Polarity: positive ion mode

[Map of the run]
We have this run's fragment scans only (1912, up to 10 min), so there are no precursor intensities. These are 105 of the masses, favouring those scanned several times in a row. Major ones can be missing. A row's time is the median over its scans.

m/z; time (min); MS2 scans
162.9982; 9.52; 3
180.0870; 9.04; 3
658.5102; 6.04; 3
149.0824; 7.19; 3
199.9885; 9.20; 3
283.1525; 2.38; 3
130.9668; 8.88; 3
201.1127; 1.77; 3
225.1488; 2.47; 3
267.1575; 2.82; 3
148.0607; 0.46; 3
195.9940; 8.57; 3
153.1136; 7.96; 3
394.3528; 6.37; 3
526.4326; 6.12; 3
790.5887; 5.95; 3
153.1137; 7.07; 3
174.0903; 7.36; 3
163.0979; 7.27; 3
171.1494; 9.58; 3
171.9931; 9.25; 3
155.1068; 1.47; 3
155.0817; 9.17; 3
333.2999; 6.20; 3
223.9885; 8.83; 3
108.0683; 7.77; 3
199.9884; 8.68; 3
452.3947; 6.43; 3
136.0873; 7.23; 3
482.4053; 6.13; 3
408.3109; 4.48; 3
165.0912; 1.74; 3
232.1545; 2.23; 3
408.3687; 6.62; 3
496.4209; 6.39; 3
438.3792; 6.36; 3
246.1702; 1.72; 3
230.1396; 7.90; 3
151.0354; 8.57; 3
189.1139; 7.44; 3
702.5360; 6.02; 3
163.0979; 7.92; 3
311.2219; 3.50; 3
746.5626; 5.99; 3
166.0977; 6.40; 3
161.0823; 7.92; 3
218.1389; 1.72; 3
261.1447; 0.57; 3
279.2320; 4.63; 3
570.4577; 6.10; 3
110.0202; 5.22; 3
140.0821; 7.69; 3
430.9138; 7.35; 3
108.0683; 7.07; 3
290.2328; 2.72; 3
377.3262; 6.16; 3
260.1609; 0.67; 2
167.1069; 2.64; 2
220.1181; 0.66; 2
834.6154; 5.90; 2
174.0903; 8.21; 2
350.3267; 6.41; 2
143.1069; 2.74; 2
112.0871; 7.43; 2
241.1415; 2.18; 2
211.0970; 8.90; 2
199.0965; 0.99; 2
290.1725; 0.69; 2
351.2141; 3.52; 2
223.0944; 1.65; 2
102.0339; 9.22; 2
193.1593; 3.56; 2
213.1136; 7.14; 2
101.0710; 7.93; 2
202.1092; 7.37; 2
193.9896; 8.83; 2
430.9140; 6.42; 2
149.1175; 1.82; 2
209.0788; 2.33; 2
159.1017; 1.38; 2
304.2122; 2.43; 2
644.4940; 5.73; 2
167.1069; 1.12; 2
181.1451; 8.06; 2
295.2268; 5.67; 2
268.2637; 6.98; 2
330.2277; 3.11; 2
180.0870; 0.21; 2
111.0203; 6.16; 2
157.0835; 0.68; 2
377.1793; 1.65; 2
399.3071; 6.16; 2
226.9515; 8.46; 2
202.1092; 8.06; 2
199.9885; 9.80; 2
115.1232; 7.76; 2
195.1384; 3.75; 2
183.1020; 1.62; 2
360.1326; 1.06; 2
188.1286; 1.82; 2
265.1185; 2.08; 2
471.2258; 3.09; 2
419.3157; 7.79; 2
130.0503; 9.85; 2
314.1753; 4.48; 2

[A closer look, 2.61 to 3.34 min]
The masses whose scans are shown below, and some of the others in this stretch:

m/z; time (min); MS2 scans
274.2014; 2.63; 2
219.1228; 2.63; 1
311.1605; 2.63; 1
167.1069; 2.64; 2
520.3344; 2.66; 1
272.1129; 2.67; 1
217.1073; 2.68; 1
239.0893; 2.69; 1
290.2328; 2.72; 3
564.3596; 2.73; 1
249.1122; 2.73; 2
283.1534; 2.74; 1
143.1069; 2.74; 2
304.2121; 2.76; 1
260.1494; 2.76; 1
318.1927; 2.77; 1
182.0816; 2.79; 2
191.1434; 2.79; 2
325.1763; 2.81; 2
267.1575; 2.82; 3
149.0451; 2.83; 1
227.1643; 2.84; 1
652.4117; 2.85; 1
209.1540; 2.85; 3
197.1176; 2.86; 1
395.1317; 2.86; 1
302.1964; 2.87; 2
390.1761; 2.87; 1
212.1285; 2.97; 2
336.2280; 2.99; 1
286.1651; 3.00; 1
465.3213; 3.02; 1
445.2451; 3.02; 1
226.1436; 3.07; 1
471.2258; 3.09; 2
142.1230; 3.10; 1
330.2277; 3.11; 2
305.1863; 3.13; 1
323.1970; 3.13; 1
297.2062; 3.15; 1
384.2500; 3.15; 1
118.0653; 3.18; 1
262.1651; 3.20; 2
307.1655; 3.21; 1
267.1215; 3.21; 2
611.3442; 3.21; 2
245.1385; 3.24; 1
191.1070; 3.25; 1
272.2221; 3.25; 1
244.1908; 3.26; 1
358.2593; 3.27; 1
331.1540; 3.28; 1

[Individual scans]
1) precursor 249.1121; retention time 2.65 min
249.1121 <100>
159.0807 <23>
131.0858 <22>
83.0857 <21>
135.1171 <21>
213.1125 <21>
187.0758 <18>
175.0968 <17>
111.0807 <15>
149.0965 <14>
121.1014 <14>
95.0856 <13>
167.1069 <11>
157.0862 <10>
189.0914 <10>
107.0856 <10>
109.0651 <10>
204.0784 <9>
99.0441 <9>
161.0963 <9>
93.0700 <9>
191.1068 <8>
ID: The ion is C14H17O4+.
Peak assignments:
  83.0857 C6H11+
  93.0700 C7H9+
  95.0856 C7H11+
  99.0441 C5H7O2+
  107.0856 C8H11+
  109.0651 C7H9O+
  111.0807 C7H11O+
  121.1014 C9H13+
  131.0858 C10H11+
  135.1171 C10H15+
  149.0965 C10H13O+
  157.0862 C8H13O3+ (loss of C6H4O)
  159.0807 C11H11O+ (loss of C3H6O3)
  161.0963 C11H13O+ (loss of C3H4O3)
  167.1069 C10H15O2+ (loss of C4H2O2)
  187.0758 C12H11O2+ (loss of C2H6O2)
  189.0914 C12H13O2+ (loss of C2H4O2)
  191.1068 C12H15O2+ (loss of C2H2O2)
  204.0784 C12H12O3+•
  249.1121 C14H17O4+ (precursor)

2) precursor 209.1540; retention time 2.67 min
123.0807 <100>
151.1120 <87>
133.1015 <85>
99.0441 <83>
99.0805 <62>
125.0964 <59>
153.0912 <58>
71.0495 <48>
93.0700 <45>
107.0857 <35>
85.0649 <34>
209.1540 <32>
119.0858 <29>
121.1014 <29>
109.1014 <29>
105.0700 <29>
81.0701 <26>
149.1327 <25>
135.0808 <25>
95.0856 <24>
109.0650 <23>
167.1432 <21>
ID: The ion is C13H21O2+.
Peak assignments:
  71.0495 C4H7O+
  81.0701 C6H9+
  85.0649 C5H9O+
  93.0700 C7H9+
  95.0856 C7H11+
  99.0441 C5H7O2+
  99.0805 C6H11O+
  105.0700 C8H9+
  107.0857 C8H11+
  109.0650 C7H9O+
  109.1014 C8H13+
  119.0858 C9H11+ (loss of C4H10O2)
  121.1014 C9H13+ (loss of C4H8O2)
  123.0807 C8H11O+ (loss of C5H10O)
  125.0964 C8H13O+ (loss of C5H8O)
  133.1015 C10H13+ (loss of C3H8O2)
  135.0808 C9H11O+ (loss of C4H10O)
  149.1327 C11H17+ (loss of C2H4O2)
  151.1120 C10H15O+ (loss of C3H6O)
  153.0912 C9H13O2+ (loss of C4H8)
  167.1432 C11H19O+ (loss of C2H2O)
  209.1540 C13H21O2+ (precursor)

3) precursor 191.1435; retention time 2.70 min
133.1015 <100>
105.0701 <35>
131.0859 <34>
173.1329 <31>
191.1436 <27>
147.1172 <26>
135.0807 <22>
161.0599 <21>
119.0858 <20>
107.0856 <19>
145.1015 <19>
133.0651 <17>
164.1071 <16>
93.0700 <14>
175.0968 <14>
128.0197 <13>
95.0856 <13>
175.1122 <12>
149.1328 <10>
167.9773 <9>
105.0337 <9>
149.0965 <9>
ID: The ion is C13H19O+.
Peak assignments:
  93.0700 C7H9+ (loss of C6H10O)
  95.0856 C7H11+ (loss of C6H8O)
  105.0337 C7H5O+ (loss of C6H14)
  105.0701 C8H9+ (loss of C5H10O)
  107.0856 C8H11+ (loss of C5H8O)
  119.0858 C9H11+ (loss of C4H8O)
  131.0859 C10H11+ (loss of C3H8O)
  133.0651 C9H9O+ (loss of C4H10)
  133.1015 C10H13+ (loss of C3H6O)
  135.0807 C9H11O+ (loss of C4H8)
  145.1015 C11H13+ (loss of C2H6O)
  147.1172 C11H15+ (loss of C2H4O)
  149.0965 C10H13O+ (loss of C3H6)
  149.1328 C11H17+ (loss of C2H2O)
  173.1329 C13H17+ (loss of H2O)
  175.1122 C12H15O+ (loss of CH4)
  191.1436 C13H19O+ (precursor)

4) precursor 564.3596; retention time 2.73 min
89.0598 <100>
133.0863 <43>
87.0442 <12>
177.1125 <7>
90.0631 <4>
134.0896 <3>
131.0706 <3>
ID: [M+NH4]+ of C24H50O13. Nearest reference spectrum dodecaethylene glycol, OCCOCCOCCOCCOCCOCCOCCOCCOCCOCCOCCOCCO; the fit is partial, so an isomer is as likely.
Peak assignments:
  87.0442 C4H7O2+
  89.0598 C4H9O2+
  131.0706 C6H11O3+
  133.0863 C6H13O3+
  177.1125 C8H17O4+

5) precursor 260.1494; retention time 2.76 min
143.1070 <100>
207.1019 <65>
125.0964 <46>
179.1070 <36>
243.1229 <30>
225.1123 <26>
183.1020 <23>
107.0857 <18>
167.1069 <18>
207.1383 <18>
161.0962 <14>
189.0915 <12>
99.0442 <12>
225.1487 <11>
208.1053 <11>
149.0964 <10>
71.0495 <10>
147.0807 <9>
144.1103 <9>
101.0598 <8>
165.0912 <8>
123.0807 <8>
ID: The ion is C12H22NO5+.
Peak assignments:
  71.0495 C4H7O+
  99.0442 C5H7O2+
  101.0598 C5H9O2+
  107.0857 C8H11+
  123.0807 C8H11O+
  125.0964 C8H13O+
  143.1070 C8H15O2+
  147.0807 C10H11O+
  149.0964 C10H13O+
  161.0962 C11H13O+
  165.0912 C10H13O2+
  167.1069 C10H15O2+ (loss of C2H7NO3)
  179.1070 C11H15O2+
  183.1020 C10H15O3+ (loss of C2H7NO2)
  189.0915 C12H13O2+
  207.1019 C12H15O3+ (loss of 2 H2O + NH3)
  225.1123 C12H17O4+ (loss of H2O + NH3)
  243.1229 C12H19O5+ (loss of NH3)

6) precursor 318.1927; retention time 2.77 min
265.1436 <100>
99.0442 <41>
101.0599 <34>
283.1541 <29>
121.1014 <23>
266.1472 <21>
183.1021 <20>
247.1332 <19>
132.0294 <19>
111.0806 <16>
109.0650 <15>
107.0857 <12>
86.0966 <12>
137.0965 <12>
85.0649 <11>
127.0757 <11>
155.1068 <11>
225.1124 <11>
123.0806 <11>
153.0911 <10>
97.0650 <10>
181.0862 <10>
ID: Likely formula C15H24O6 ([M+NH4]+, ion C15H28NO6+).
Peak assignments:
  85.0649 C5H9O+
  97.0650 C6H9O+
  99.0442 C5H7O2+
  101.0599 C5H9O2+
  107.0857 C8H11+
  109.0650 C7H9O+
  111.0806 C7H11O+
  121.1014 C9H13+
  123.0806 C8H11O+
  127.0757 C7H11O2+
  137.0965 C9H13O+
  153.0911 C9H13O2+
  155.1068 C9H15O2+
  183.1021 C10H15O3+
  225.1124 C12H17O4+
  247.1332 C15H19O3+
  265.1436 C15H21O4+ (loss of 2 H2O + NH3)
  283.1541 C15H23O5+ (loss of H2O + NH3)

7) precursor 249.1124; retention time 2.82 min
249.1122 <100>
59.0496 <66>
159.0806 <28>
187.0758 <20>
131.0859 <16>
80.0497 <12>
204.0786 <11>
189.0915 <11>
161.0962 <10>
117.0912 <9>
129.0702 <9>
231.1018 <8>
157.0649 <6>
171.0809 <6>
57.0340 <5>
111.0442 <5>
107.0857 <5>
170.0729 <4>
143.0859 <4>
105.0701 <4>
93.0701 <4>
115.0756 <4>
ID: The ion is C14H17O4+.
Peak assignments:
  57.0340 C3H5O+
  59.0496 C3H7O+
  93.0701 C7H9+
  105.0701 C8H9+
  107.0857 C8H11+
  111.0442 C6H7O2+
  115.0756 C6H11O2+
  117.0912 C6H13O2+
  129.0702 C10H9+
  131.0859 C10H11+
  143.0859 C11H11+
  157.0649 C11H9O+ (loss of C3H8O3)
  159.0806 C11H11O+ (loss of C3H6O3)
  161.0962 C11H13O+ (loss of C3H4O3)
  171.0809 C12H11O+ (loss of C2H6O3)
  187.0758 C12H11O2+ (loss of C2H6O2)
  189.0915 C12H13O2+ (loss of C2H4O2)
  204.0786 C12H12O3+•
  231.1018 C14H15O3+ (loss of H2O)
  249.1122 C14H17O4+ (precursor)

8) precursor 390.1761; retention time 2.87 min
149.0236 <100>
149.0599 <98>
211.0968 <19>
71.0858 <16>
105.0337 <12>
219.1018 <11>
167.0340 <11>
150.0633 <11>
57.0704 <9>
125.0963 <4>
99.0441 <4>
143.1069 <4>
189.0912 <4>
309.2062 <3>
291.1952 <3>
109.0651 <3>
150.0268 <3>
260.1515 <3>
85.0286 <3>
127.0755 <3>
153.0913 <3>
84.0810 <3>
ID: By mass alone: 71.0858 C5H11+, 57.0704 C4H9+. No confident formula. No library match.

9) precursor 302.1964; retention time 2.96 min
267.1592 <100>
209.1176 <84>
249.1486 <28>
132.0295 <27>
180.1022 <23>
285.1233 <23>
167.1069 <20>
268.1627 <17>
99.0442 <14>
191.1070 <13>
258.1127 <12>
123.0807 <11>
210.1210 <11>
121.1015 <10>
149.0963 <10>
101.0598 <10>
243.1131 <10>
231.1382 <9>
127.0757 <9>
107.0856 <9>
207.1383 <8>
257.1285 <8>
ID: The ion is C15H28NO5+.
Peak assignments:
  99.0442 C5H7O2+
  101.0598 C5H9O2+
  107.0856 C8H11+
  121.1015 C9H13+
  123.0807 C8H11O+
  127.0757 C7H11O2+
  149.0963 C10H13O+
  167.1069 C10H15O2+
  191.1070 C12H15O2+
  207.1383 C13H19O2+
  209.1176 C12H17O3+
  231.1382 C15H19O2+
  249.1486 C15H21O3+ (loss of 2 H2O + NH3)
  267.1592 C15H23O4+ (loss of H2O + NH3)

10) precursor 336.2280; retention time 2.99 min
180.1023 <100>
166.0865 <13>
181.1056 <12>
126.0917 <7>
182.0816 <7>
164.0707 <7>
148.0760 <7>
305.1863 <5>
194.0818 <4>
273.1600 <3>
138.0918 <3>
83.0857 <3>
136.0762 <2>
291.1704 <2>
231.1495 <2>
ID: Candidate ion formulas, none certain: C18H30N3O3+, score 0.57. Top candidate: [M+H]+ of C18H29N3O3. If C18H30N3O3+: assigned ions: 305.1863 C17H25N2O3+, 182.0816 C9H12NO3+, 180.1023 C10H14NO2+, 166.0865 C9H12NO2+, 164.0707 C9H10NO2+, 148.0760 C9H10NO+, 126.0917 C7H12NO+. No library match.

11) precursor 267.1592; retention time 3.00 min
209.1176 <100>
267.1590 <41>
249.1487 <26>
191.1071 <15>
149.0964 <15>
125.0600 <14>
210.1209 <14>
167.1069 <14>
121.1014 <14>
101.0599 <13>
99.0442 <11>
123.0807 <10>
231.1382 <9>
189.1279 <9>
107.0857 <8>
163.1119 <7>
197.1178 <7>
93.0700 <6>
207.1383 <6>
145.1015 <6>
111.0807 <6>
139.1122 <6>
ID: The ion is C15H23O4+.
Peak assignments:
  93.0700 C7H9+
  99.0442 C5H7O2+
  101.0599 C5H9O2+
  107.0857 C8H11+
  111.0807 C7H11O+
  121.1014 C9H13+
  123.0807 C8H11O+
  125.0600 C7H9O2+
  139.1122 C9H15O+
  145.1015 C11H13+
  149.0964 C10H13O+
  163.1119 C11H15O+
  167.1069 C10H15O2+
  189.1279 C13H17O+ (loss of C2H6O3)
  191.1071 C12H15O2+ (loss of C3H8O2)
  197.1178 C11H17O3+ (loss of C4H6O)
  207.1383 C13H19O2+ (loss of C2H4O2)
  209.1176 C12H17O3+ (loss of C3H6O)
  231.1382 C15H19O2+ (loss of 2 H2O)
  249.1487 C15H21O3+ (loss of H2O)
  267.1590 C15H23O4+ (precursor)

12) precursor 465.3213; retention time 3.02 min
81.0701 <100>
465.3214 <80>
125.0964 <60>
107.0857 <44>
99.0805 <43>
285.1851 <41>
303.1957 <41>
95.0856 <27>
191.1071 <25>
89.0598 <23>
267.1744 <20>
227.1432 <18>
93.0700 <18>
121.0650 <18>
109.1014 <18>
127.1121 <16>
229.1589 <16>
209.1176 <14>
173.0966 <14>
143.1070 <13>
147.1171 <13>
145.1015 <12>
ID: Likely formula C27H44O6 ([M+H]+, ion C27H45O6+).
Chance of each structure for C27H44O6 [M+H]+:
  CC(C)(O)CCC(O)C(C)(O)C1CCC2C3=CC(=O)C4CC(O)C(O)CC4(C)C3CCC21C 14%
  Ecdysone, CC(C(O)CCC(C)(C)O)C1CCC2(O)C3=CC(=O)C4CC(O)C(O)CC4(C)C3CCC12C 5%
  2-Deoxy-20-hydroxyecdysone, CC(C)(O)CCC(O)C(C)(O)C1CCC2(O)C3=CC(=O)C4CC(O)CCC4(C)C3CCC12C 3%
  something else 78%
Peak assignments:
  81.0701 C6H9+
  93.0700 C7H9+
  95.0856 C7H11+
  99.0805 C6H11O+
  107.0857 C8H11+
  109.1014 C8H13+
  121.0650 C8H9O+
  125.0964 C8H13O+
  127.1121 C8H15O+
  143.1070 C8H15O2+
  145.1015 C11H13+
  147.1171 C11H15+
  173.0966 C12H13O+
  191.1071 C12H15O2+
  209.1176 C12H17O3+
  227.1432 C16H19O+
  229.1589 C16H21O+
  303.1957 C19H27O3+
  465.3214 C27H45O6+ (precursor)

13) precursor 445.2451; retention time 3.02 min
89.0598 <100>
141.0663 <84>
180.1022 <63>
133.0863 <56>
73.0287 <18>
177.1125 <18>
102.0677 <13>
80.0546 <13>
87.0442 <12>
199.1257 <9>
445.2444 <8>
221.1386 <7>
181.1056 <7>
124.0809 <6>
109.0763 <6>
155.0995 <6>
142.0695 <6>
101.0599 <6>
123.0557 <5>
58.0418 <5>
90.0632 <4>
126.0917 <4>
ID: By mass alone: 141.0663 C6H9N2O2+, 133.0863 C6H13O3+, 123.0557 C6H7N2O+, 109.0763 C6H9N2+, 101.0599 C5H9O2+, 89.0598 C4H9O2+, 87.0442 C4H7O2+, 73.0287 C3H5O2+. Often a marker: 133.0863 (polyethylene glycol unit), 89.0598 (polyethylene glycol unit); isomers are possible. Candidate ion formulas, none certain: C23H33N4O5+, score 0.37. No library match.

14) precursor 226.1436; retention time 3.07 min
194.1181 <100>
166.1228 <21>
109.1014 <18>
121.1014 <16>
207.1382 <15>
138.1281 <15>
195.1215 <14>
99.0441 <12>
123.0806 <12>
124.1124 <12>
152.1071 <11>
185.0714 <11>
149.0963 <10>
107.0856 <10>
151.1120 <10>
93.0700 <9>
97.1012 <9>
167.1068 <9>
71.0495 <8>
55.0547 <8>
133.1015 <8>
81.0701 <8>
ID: Ion formula probably C12H20NO3+.
Peak assignments:
  55.0547 C4H7+
  71.0495 C4H7O+
  81.0701 C6H9+
  93.0700 C7H9+
  97.1012 C7H13+
  99.0441 C5H7O2+
  107.0856 C8H11+
  109.1014 C8H13+
  121.1014 C9H13+
  123.0806 C8H11O+
  124.1124 C8H14N+
  133.1015 C10H13+ (loss of C2H7NO3)
  138.1281 C9H16N+ (loss of C3H4O3)
  149.0963 C10H13O+ (loss of C2H7NO2)
  151.1120 C10H15O+ (loss of C2H5NO2)
  152.1071 C9H14NO+ (loss of C3H6O2)
  166.1228 C10H16NO+ (loss of C2H4O2)
  167.1068 C10H15O2+ (loss of C2H5NO)
  194.1181 C11H16NO2+ (loss of CH4O)

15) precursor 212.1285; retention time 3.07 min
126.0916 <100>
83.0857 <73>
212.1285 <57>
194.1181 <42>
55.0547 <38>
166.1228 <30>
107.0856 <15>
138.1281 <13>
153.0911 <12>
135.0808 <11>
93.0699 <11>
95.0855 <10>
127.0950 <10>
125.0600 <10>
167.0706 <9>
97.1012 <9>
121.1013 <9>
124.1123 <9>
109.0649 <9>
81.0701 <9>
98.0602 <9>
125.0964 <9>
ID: The ion is C11H18NO3+.
Peak assignments:
  55.0547 C4H7+
  81.0701 C6H9+
  83.0857 C6H11+
  93.0699 C7H9+
  95.0855 C7H11+
  97.1012 C7H13+
  98.0602 C5H8NO+
  107.0856 C8H11+
  109.0649 C7H9O+
  121.1013 C9H13+ (loss of C2H5NO3)
  124.1123 C8H14N+ (loss of C3H4O3)
  125.0600 C7H9O2+ (loss of C4H9NO)
  125.0964 C8H13O+ (loss of C3H5NO2)
  126.0916 C7H12NO+ (loss of C4H6O2)
  135.0808 C9H11O+ (loss of C2H7NO2)
  138.1281 C9H16N+ (loss of C2H2O3)
  153.0911 C9H13O2+ (loss of C2H5NO)
  166.1228 C10H16NO+ (loss of CH2O2)
  167.0706 C9H11O3+ (loss of C2H7N)
  194.1181 C11H16NO2+ (loss of H2O)
  212.1285 C11H18NO3+ (precursor)

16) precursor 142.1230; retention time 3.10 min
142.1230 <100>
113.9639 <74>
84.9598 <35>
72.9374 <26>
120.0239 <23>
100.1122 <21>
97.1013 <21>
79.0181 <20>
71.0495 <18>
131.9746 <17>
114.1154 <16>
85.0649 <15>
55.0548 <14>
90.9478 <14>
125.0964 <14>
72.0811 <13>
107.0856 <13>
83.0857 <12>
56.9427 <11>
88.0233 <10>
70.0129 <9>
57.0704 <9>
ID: Ion formula probably C8H16NO+. Another ion of the same compound would help confirm this.

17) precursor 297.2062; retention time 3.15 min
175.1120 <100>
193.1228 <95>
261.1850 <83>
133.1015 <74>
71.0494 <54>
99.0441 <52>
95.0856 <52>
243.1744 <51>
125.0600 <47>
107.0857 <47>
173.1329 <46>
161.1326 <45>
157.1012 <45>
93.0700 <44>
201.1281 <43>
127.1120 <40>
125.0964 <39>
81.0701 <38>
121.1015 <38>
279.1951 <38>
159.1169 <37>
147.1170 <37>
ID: Likely formula C17H28O4 ([M+H]+, ion C17H29O4+).
Chance of each structure for C17H28O4 [M+H]+:
  Albocycline K3, CC1=CC=CC(C)(O)CCC(=O)OC(C)C(C)CCC1O 11%
  2,3-dihydrocineromycin B, CC1=CCCC(C)C(C)OC(=O)CCC(C)(O)C=CC1O 7%
  something else 82%
Peak assignments:
  71.0494 C4H7O+
  81.0701 C6H9+
  93.0700 C7H9+
  95.0856 C7H11+
  99.0441 C5H7O2+
  107.0857 C8H11+
  121.1015 C9H13+
  125.0600 C7H9O2+
  125.0964 C8H13O+
  127.1120 C8H15O+
  133.1015 C10H13+
  147.1170 C11H15+
  157.1012 C12H13+
  159.1169 C12H15+
  161.1326 C12H17+
  193.1228 C12H17O2+
  201.1281 C14H17O+
  243.1744 C17H23O+ (loss of 3 H2O)
  261.1850 C17H25O2+ (loss of 2 H2O)
  279.1951 C17H27O3+ (loss of H2O)

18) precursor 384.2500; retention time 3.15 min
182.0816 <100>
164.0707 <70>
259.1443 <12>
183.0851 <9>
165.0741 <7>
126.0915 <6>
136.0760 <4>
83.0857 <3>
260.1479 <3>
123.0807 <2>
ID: Candidate ion formulas, none certain: C19H34N3O5+, score 0.58. Top candidate: [M+H]+ of C19H33N3O5. If C19H34N3O5+: assigned product ions: 182.0816 C9H12NO3+, 164.0707 C9H10NO2+, 126.0915 C7H12NO+. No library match.

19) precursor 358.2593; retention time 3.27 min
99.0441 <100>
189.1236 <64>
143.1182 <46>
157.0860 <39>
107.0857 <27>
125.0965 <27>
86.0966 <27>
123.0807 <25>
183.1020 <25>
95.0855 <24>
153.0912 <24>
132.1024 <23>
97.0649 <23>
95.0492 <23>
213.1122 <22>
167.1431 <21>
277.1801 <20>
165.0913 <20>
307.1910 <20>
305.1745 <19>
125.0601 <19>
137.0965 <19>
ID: Ion formula probably C19H36NO5+. This scan alone may not settle the call.
Peak assignments:
  86.0966 C5H12N+
  95.0492 C6H7O+
  95.0855 C7H11+
  97.0649 C6H9O+
  99.0441 C5H7O2+
  107.0857 C8H11+
  123.0807 C8H11O+
  125.0601 C7H9O2+
  125.0965 C8H13O+
  132.1024 C6H14NO2+
  137.0965 C9H13O+
  153.0912 C9H13O2+
  157.0860 C8H13O3+
  165.0913 C10H13O2+
  167.1431 C11H19O+
  183.1020 C10H15O3+
  213.1122 C11H17O4+
  277.1801 C17H25O3+

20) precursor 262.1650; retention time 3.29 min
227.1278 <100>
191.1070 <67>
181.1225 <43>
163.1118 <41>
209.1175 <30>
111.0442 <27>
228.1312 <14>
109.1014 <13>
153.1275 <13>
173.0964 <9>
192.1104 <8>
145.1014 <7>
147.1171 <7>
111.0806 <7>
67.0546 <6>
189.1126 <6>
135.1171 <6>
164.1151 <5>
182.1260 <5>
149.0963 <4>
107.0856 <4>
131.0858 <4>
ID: Likely formula C12H20O5 ([M+NH4]+, ion C12H24NO5+).
Peak assignments:
  67.0546 C5H7+
  107.0856 C8H11+
  109.1014 C8H13+
  111.0442 C6H7O2+
  111.0806 C7H11O+
  131.0858 C10H11+
  135.1171 C10H15+
  145.1014 C11H13+
  147.1171 C11H15+
  149.0963 C10H13O+
  153.1275 C10H17O+
  163.1118 C11H15O+
  173.0964 C12H13O+
  181.1225 C11H17O2+
  189.1126 C9H17O4+ (loss of C3H7NO)
  191.1070 C12H15O2+
  209.1175 C12H17O3+ (loss of 2 H2O + NH3)
  227.1278 C12H19O4+ (loss of H2O + NH3)

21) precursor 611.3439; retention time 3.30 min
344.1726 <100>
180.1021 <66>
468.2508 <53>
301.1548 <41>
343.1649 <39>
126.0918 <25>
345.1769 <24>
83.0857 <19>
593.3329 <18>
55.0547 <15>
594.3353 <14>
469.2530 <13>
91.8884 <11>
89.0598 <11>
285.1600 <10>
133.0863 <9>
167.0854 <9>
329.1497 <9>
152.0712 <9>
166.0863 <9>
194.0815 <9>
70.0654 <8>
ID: Likely formula C33H46N4O7 ([M+H]+, ion C33H47N4O7+).
Peak assignments:
  55.0547 C4H7+
  70.0654 C4H8N+
  83.0857 C6H11+
  126.0918 C7H12NO+
  152.0712 C8H10NO2+
  166.0863 C9H12NO2+
  167.0854 C13H11+
  180.1021 C10H14NO2+
  194.0815 C10H12NO3+
  285.1600 C17H21N2O2+
  301.1548 C17H21N2O3+
  329.1497 C18H21N2O4+
  343.1649 C19H23N2O4+
  344.1726 C19H24N2O4+•
  468.2508 C26H34N3O5+
  593.3329 C33H45N4O6+ (loss of H2O)

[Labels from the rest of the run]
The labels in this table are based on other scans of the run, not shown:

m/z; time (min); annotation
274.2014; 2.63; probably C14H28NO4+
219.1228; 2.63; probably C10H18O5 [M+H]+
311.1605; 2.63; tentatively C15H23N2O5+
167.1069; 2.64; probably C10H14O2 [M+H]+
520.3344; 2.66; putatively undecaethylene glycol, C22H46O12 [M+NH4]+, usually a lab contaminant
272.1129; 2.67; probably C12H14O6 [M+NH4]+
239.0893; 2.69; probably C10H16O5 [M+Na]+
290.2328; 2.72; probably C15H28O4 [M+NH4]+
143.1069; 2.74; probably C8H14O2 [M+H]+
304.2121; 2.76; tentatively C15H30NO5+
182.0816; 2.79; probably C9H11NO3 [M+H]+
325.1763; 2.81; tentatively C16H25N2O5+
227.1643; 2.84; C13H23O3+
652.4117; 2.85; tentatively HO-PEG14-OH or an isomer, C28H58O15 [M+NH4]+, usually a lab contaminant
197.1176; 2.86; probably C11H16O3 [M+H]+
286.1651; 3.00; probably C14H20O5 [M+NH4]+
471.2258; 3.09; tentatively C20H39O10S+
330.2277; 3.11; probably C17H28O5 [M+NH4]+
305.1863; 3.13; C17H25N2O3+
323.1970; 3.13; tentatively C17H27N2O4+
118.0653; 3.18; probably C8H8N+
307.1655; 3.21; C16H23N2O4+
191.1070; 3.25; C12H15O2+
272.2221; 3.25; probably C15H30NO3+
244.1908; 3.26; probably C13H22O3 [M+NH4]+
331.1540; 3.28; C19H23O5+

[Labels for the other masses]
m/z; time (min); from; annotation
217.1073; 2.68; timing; probably [M+H]+ of the molecule that gives 239.0893 (C10H16O5)
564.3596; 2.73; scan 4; tentatively dodecaethylene glycol or an isomer, C24H50O13 [M+NH4]+, usually a lab contaminant
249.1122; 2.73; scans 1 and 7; C14H17O4+
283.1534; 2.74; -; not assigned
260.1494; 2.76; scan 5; C12H22NO5+
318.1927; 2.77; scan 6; probably C15H24O6 [M+NH4]+
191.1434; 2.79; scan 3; C13H19O+
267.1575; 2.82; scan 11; C15H23O4+
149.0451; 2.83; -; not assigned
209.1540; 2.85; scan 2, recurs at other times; C13H21O2+ (perhaps background, or a peak's tail)
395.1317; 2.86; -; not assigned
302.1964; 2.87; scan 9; C15H28NO5+
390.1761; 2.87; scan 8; not assigned
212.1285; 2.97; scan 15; C11H18NO3+
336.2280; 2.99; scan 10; not assigned
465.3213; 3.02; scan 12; probably C27H44O6 [M+H]+
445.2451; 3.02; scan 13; not assigned
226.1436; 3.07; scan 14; tentatively C12H20NO3+
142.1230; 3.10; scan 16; tentatively C8H16NO+
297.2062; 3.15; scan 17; probably C17H28O4 [M+H]+
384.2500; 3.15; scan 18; not assigned
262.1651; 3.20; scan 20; probably C12H20O5 [M+NH4]+
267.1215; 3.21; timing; probably [M+Na]+ of the molecule that gives 262.1651 (C12H20O5)
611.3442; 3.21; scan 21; probably C33H46N4O7 [M+H]+
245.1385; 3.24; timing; probably [M+H]+ of the molecule that gives 262.1651 (C12H20O5)
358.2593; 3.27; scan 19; tentatively C19H36NO5+

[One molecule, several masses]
- At 2.69 min, 2 masses probably come from one molecule, C10H16O5: 239.0893 [M+Na]+ and 217.1073 [M+H]+.
- At 3.20 min, 3 masses probably come from one molecule, C12H20O5: 262.1651 [M+NH4]+, 245.1385 [M+H]+ and 267.1215 [M+Na]+.